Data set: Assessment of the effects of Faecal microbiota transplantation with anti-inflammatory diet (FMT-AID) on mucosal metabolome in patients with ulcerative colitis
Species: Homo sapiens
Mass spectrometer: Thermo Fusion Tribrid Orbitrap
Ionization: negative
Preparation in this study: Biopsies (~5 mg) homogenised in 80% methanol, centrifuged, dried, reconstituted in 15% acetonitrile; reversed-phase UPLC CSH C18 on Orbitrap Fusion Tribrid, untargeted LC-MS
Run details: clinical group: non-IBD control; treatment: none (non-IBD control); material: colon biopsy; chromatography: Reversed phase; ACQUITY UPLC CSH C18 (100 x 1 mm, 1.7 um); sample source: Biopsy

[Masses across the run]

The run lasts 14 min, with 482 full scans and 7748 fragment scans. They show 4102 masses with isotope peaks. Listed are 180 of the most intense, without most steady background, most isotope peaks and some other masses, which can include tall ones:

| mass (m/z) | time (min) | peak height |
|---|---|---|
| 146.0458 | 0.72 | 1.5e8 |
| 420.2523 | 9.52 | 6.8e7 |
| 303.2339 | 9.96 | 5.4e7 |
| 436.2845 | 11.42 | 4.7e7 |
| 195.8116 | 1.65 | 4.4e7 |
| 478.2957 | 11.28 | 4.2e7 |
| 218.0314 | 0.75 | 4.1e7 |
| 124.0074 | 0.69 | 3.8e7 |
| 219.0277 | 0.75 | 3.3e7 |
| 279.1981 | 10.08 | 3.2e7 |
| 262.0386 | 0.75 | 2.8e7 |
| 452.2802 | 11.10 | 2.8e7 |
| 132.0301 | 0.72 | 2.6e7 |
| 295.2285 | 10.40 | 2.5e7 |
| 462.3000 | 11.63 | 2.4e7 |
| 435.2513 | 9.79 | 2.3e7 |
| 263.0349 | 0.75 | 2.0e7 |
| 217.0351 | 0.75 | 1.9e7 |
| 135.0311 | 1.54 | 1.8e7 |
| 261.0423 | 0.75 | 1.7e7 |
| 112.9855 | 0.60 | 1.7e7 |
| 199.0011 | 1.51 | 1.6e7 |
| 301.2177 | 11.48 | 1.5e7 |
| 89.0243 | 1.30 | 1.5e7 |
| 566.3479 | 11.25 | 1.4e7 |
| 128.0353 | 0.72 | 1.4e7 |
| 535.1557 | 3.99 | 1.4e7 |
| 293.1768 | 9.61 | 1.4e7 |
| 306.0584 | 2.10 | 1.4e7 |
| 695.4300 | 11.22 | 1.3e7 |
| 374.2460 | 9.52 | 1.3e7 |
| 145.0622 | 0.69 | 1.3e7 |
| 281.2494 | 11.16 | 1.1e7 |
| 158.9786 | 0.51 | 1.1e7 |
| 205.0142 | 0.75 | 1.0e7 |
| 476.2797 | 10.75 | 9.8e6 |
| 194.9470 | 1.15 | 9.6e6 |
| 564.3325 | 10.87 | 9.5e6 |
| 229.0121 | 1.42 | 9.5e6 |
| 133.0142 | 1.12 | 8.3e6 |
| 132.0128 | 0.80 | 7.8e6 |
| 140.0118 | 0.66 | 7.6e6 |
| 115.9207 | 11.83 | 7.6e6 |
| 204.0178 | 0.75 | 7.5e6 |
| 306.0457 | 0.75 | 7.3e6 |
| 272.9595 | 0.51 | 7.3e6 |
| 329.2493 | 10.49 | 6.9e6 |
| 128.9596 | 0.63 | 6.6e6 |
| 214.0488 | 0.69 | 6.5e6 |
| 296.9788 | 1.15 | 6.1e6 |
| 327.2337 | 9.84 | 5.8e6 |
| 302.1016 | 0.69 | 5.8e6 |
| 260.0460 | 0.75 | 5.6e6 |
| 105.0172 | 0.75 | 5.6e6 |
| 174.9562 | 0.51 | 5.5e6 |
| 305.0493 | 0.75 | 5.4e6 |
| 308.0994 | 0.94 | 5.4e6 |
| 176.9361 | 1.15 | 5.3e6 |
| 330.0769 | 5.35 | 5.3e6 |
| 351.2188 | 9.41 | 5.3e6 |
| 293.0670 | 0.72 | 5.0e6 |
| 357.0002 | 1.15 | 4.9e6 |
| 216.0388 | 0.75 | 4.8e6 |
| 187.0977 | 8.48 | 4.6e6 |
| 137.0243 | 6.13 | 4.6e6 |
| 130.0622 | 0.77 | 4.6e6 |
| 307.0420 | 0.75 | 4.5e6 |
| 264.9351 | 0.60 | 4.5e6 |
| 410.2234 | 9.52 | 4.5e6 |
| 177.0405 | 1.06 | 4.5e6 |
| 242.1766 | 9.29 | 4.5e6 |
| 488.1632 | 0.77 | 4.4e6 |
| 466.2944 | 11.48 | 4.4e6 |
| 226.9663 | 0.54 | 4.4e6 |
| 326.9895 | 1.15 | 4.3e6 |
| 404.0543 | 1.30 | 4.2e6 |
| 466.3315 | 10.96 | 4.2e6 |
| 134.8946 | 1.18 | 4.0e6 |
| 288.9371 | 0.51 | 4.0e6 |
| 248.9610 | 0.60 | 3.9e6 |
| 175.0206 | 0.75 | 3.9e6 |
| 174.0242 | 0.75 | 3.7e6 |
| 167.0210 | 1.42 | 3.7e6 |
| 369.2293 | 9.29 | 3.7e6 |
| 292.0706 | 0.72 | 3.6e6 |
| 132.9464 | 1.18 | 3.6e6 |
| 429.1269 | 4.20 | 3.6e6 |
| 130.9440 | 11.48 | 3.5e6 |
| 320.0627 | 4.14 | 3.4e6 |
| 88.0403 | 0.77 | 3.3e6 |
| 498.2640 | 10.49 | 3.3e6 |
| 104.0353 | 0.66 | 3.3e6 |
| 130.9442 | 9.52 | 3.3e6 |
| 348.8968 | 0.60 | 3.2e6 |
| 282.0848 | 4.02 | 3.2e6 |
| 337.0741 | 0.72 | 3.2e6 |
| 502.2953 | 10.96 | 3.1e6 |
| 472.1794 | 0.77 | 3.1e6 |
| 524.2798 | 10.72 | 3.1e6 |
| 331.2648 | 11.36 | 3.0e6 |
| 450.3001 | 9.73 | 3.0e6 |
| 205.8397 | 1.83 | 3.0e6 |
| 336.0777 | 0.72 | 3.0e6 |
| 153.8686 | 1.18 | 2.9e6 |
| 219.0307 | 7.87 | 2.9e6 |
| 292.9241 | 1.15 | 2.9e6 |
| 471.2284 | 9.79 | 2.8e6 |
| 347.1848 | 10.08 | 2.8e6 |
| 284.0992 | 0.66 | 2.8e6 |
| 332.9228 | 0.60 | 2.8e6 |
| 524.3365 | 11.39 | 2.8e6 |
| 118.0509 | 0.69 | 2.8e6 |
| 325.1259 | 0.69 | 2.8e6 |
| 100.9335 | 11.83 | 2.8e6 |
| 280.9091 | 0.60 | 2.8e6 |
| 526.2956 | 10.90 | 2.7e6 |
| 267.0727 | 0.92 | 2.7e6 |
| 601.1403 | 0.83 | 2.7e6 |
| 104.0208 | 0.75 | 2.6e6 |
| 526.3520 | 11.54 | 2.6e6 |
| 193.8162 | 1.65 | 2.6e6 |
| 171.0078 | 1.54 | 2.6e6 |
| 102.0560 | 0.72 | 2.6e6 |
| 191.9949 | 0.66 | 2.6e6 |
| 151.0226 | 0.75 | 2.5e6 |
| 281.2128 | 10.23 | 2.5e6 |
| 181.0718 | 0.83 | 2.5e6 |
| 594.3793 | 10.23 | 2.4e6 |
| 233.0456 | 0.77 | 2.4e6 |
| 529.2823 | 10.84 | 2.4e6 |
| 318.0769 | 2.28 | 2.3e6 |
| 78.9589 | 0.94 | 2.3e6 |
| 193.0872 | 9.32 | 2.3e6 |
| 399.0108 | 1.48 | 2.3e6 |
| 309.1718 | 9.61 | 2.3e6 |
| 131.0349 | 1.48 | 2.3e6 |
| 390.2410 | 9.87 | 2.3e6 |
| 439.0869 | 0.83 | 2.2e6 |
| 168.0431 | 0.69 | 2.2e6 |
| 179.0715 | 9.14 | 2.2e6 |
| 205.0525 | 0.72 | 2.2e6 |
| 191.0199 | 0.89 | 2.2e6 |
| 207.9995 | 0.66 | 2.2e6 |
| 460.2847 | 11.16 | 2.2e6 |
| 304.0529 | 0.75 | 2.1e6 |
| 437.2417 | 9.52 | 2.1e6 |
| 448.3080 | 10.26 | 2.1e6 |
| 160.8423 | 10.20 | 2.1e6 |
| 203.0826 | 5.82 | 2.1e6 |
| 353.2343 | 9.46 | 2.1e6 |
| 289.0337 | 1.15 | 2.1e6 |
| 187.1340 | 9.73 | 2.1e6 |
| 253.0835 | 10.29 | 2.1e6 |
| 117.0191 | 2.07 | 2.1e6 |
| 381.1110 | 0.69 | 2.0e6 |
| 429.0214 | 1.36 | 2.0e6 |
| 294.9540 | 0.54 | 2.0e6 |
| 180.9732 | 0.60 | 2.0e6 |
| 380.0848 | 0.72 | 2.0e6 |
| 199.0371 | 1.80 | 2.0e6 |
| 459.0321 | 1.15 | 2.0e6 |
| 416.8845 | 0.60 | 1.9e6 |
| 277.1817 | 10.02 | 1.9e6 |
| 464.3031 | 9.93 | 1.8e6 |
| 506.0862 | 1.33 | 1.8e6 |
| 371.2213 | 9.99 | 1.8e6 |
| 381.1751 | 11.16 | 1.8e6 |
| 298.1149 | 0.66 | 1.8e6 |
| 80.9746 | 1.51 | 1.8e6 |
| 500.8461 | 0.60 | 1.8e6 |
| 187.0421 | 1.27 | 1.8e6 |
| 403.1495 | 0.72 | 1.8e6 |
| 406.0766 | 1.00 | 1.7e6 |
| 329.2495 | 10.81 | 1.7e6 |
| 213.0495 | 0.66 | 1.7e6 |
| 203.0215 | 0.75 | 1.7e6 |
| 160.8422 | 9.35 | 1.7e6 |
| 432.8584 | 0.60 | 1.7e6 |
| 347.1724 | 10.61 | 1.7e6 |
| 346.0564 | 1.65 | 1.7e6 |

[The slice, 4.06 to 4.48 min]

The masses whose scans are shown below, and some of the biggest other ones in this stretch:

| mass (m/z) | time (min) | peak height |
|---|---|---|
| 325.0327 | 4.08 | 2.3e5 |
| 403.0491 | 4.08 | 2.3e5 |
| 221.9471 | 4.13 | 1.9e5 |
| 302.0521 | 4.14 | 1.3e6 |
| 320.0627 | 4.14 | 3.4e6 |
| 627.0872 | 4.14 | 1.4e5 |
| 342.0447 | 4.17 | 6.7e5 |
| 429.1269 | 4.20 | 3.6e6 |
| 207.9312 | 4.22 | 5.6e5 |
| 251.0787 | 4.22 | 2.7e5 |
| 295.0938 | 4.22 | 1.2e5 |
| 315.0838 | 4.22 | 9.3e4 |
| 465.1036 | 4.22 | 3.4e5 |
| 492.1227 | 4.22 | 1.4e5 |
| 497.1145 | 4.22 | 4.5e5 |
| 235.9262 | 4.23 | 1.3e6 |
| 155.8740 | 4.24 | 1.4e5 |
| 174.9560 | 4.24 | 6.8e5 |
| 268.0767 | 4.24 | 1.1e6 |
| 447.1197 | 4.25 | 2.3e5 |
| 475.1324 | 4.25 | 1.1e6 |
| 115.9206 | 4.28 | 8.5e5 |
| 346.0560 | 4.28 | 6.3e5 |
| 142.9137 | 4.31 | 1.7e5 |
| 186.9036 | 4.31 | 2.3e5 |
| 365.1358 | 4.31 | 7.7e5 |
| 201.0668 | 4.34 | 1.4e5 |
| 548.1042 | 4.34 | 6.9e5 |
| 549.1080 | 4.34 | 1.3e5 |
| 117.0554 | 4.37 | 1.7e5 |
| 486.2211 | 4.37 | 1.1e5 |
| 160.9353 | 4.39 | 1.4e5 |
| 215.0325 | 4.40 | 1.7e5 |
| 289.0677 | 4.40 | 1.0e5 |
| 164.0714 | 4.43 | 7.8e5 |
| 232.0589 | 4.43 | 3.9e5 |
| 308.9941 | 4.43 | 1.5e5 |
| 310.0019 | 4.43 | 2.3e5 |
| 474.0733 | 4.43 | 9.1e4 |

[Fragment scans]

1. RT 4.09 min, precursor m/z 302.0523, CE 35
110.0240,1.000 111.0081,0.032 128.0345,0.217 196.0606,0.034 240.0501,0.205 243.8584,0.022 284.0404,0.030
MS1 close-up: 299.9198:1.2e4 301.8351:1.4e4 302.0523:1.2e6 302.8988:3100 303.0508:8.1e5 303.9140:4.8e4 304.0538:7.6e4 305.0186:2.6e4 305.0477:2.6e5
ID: Ion C11H12NO9-, likely [M-H]- of C11H13NO9; structure open. Class: Carboxylic acids and derivatives.
Possible structures for C11H13NO9 [M-H]- (probability): O=C(O)CCC(C(=O)O)N1C(=O)CC(O)(CC(=O)O)C1=O 0.12 | O=C(O)C=C(CC(=O)NC(CCC(=O)O)C(=O)O)C(=O)O (in silico) 0.11 | none of these 0.77
Assigned peaks: 110.0240 = C5H4NO2- | 128.0345 = C5H6NO3- | 240.0501 = C10H10NO6- (loss of CH2O3)

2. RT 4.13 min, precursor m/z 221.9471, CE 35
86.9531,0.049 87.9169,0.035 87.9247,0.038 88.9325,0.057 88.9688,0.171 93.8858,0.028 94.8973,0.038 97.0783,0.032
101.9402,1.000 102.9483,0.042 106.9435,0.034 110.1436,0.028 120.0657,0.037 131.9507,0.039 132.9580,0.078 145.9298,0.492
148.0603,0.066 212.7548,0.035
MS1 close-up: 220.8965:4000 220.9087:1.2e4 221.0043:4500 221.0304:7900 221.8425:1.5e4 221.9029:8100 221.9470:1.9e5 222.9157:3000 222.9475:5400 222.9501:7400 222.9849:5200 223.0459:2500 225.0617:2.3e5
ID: Reads as inorganic or metal-containing ion.

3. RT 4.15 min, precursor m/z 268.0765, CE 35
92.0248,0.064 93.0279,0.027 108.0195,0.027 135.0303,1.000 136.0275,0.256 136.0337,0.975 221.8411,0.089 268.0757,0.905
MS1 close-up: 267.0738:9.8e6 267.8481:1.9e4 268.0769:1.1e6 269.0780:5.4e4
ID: Ion C10H11N4O5-, likely [M-H]- of C10H12N4O5; structure open. The selected precursor is its M+1 isotope peak.

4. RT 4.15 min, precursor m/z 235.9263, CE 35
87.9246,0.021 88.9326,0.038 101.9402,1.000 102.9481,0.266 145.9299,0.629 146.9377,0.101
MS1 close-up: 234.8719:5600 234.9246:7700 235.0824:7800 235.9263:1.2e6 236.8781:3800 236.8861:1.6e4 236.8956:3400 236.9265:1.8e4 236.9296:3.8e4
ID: Reads as inorganic or metal-containing ion.

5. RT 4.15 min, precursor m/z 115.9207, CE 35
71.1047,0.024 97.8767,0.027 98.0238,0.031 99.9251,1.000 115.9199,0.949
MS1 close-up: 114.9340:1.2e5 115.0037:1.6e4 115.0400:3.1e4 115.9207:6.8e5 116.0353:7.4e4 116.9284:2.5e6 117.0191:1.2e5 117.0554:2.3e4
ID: Reads as inorganic or metal-containing ion.

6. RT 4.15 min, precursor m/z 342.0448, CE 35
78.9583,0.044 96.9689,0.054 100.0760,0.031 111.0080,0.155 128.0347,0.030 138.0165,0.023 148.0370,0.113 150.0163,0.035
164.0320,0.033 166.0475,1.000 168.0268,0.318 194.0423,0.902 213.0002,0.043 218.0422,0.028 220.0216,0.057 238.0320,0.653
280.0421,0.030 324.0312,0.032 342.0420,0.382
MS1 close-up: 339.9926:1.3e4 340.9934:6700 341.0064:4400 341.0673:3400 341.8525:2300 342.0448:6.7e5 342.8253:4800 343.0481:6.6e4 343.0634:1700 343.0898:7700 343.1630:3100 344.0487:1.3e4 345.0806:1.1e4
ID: Ion C11H13NNaO10-, likely [M+Na-2H]- of C11H15NO10; structure open. Class: Carboxylic acids and derivatives. This ion alone may not settle the call.
Assigned peaks: 111.0080 = C5H3O3- | 148.0370 = C6H7NNaO2- | 166.0475 = C6H9NNaO3- | 168.0268 = C5H7NNaO4- | 194.0423 = C7H9NNaO4- | 213.0002 = C6H6NaO7- | 220.0216 = C8H7NNaO5- | 238.0320 = C8H9NNaO6- | 342.0420 = C11H13NNaO10- (precursor)

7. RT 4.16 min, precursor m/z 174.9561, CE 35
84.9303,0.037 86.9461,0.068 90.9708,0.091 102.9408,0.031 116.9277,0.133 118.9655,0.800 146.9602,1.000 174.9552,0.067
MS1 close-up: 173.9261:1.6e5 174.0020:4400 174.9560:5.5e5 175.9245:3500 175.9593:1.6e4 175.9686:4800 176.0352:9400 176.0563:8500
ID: Probably not a sample metabolite as such: calcium adduct ion, CaC3H3O6-.

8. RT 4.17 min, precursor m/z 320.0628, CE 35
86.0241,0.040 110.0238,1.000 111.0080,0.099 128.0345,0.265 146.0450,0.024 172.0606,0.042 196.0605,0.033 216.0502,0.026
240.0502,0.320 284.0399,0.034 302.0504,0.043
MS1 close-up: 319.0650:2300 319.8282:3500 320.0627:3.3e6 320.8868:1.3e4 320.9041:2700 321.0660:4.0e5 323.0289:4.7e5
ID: Comes out with scan 6, and together they fit one molecule, C11H15NO10, as [M+Na-2H]- there and [M-H]- here. So this ion is probably C11H14NO10-.
Possible structures for C11H15NO10 [M-H]- (probability): O=C(O)CCC(NC(=O)CC(O)(CC(=O)O)C(=O)O)C(=O)O 0.47 | O=C(O)CCC(NC(=O)C(O)(CC(=O)O)CC(=O)O)C(=O)O 0.30 | none of these 0.23
Assigned peaks: 110.0238 = C5H4NO2- | 111.0080 = C5H3O3- | 128.0345 = C5H6NO3- | 172.0606 = C7H10NO4- | 240.0502 = C10H10NO6- (loss of CH4O4) | 302.0504 = C11H12NO9- (loss of H2O)

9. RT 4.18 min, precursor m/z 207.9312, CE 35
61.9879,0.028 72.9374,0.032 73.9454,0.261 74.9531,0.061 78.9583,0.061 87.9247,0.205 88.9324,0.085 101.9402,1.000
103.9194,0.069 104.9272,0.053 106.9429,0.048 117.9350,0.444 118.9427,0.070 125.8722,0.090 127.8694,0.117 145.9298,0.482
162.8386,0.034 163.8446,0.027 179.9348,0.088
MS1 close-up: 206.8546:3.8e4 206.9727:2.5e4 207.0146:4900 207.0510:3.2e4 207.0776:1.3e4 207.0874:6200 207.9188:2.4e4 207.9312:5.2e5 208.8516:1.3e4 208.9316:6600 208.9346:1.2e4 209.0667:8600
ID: Reads as inorganic or metal-containing ion.

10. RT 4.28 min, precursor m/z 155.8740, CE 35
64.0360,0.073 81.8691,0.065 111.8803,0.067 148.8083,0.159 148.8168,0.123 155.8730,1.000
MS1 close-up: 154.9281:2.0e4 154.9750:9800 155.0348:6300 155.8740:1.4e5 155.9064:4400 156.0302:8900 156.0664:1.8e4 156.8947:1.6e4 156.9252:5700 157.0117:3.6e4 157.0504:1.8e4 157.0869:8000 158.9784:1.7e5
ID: Reads as inorganic or metal-containing ion.

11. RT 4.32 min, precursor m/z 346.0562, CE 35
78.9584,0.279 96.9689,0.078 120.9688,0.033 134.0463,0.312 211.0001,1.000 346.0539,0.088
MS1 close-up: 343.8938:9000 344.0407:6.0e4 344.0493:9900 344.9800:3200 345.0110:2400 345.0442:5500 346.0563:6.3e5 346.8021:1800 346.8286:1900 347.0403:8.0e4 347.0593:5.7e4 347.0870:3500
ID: Composition C10H13N5O7P-; not identified further. Class: Purine nucleotides.
Assigned peaks: 78.9584 = O3P- | 96.9689 = H2O4P- | 134.0463 = C5H4N5- | 211.0001 = C5H8O7P- | 346.0539 = C10H13N5O7P- (precursor)

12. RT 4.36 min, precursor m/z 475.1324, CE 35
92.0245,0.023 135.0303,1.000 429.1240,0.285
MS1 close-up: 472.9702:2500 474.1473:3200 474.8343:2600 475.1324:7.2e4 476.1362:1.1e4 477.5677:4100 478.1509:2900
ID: Composition C17H23N4O12-; not identified further. Class: Purine nucleosides.
Assigned peaks: 135.0303 = C5H3N4O- | 429.1240 = C16H21N4O10- (loss of CH2O2)

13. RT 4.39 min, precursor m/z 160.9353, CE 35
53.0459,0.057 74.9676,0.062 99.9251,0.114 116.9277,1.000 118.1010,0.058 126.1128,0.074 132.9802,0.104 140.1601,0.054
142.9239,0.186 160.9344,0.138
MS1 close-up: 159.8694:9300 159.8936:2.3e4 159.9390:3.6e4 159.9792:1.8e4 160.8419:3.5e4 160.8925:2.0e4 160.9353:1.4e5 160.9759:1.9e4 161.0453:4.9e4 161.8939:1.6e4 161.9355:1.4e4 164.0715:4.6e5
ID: Reads as inorganic or metal-containing ion.

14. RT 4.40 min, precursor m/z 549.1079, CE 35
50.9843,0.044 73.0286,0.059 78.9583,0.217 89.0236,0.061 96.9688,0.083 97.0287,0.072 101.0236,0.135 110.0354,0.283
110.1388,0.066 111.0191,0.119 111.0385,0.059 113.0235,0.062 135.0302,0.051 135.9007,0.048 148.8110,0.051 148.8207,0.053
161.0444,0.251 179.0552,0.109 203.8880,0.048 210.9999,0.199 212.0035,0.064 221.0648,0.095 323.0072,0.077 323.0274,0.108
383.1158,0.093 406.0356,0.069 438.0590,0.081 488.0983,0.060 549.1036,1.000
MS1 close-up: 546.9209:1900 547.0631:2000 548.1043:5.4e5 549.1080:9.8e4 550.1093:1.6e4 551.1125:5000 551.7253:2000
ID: Tentatively Nc1ccn(C2OC(CO)C(OP(=O)(O)OCC3OC(n4ccc(=O)[nH]c4=O)C(O)C3O)C2O)c(=O)n1 or a related isomer (C18H24N5O13P, [M-H]-). Class: Pyrimidine nucleotides. The selected precursor is its M+1 isotope peak.

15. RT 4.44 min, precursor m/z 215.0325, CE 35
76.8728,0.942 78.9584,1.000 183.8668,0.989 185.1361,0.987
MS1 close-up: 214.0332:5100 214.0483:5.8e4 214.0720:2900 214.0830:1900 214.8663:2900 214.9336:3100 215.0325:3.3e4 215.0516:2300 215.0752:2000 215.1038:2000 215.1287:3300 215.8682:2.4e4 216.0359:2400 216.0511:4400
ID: Ion C5H12O7P-, likely [M-H]- of C5H13O7P; structure open. Some main peaks are unassigned, so the spectrum may be mixed.

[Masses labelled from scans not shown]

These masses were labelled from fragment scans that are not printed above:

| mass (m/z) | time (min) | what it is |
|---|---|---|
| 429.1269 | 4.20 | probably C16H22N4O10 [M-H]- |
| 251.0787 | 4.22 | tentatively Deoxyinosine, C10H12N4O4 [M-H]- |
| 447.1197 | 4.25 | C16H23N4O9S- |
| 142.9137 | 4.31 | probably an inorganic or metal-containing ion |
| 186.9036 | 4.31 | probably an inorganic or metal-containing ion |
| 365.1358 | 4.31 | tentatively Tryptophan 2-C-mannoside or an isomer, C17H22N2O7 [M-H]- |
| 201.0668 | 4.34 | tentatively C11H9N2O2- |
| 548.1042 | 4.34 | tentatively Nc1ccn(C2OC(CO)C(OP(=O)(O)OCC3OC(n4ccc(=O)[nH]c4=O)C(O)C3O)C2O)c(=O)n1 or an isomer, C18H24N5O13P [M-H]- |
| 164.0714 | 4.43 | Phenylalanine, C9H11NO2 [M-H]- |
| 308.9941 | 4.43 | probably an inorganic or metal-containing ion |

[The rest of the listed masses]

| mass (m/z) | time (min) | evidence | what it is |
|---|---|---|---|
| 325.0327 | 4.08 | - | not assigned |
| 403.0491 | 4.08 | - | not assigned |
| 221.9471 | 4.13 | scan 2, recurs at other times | probably an inorganic or metal-containing ion (perhaps background, or a peak's tail) |
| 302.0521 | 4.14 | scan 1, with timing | probably [M-H-H2O]- of the molecule that gives 320.0627 (C11H15NO10) |
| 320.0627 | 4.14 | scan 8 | probably C11H15NO10 [M-H]- |
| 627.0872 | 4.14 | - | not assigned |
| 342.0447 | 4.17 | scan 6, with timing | probably [M+Na-2H]- of the molecule that gives 320.0627 (C11H15NO10) |
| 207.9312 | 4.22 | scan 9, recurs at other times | probably an inorganic or metal-containing ion (perhaps background, or a peak's tail) |
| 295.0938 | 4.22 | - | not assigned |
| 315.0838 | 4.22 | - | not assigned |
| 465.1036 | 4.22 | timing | probably [M+Cl]- of the molecule that gives 429.1269 (C16H22N4O10) |
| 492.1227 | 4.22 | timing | probably [M+NO3]- of the molecule that gives 429.1269 (C16H22N4O10) |
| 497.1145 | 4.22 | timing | probably [M-H+HCOONa]- of the molecule that gives 429.1269 (C16H22N4O10) |
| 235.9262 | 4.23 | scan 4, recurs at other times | probably an inorganic or metal-containing ion (perhaps background, or a peak's tail) |
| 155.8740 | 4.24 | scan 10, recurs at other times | probably an inorganic or metal-containing ion (perhaps background, or a peak's tail) |
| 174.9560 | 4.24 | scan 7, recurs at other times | probably a calcium adduct ion (perhaps background, or a peak's tail) |
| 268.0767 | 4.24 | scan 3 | perhaps an isotope peak of C10H11N4O5- |
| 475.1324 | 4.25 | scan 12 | C17H23N4O12- |
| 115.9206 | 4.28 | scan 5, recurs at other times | probably an inorganic or metal-containing ion (perhaps background, or a peak's tail) |
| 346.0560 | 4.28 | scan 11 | C10H13N5O7P- |
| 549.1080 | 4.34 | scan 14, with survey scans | probably an isotope peak of 548.1042 |
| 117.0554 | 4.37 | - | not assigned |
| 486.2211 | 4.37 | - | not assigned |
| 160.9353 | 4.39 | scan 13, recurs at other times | probably an inorganic or metal-containing ion (perhaps background, or a peak's tail) |
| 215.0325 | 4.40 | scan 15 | probably C5H13O7P [M-H]- (the spectrum may be mixed) |
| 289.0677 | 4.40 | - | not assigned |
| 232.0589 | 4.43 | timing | probably [M-H+HCOONa]- of the molecule that gives 164.0714 (Phenylalanine) |
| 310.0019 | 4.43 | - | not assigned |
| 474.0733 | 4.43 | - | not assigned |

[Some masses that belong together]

- At 4.14 min, 3 masses probably come from one molecule, C11H15NO10: 320.0627 [M-H]-, 342.0447 [M+Na-2H]- and 302.0521 [M-H-H2O]-.
- At 4.20 min, 4 masses probably come from one molecule, C16H22N4O10: 429.1269 [M-H]-, 465.1036 [M+Cl]-, 492.1227 [M+NO3]- and 497.1145 [M-H+HCOONa]-.
- At 4.43 min, 2 masses probably come from one molecule, Phenylalanine (C9H11NO2): 164.0714 [M-H]- and 232.0589 [M-H+HCOONa]-.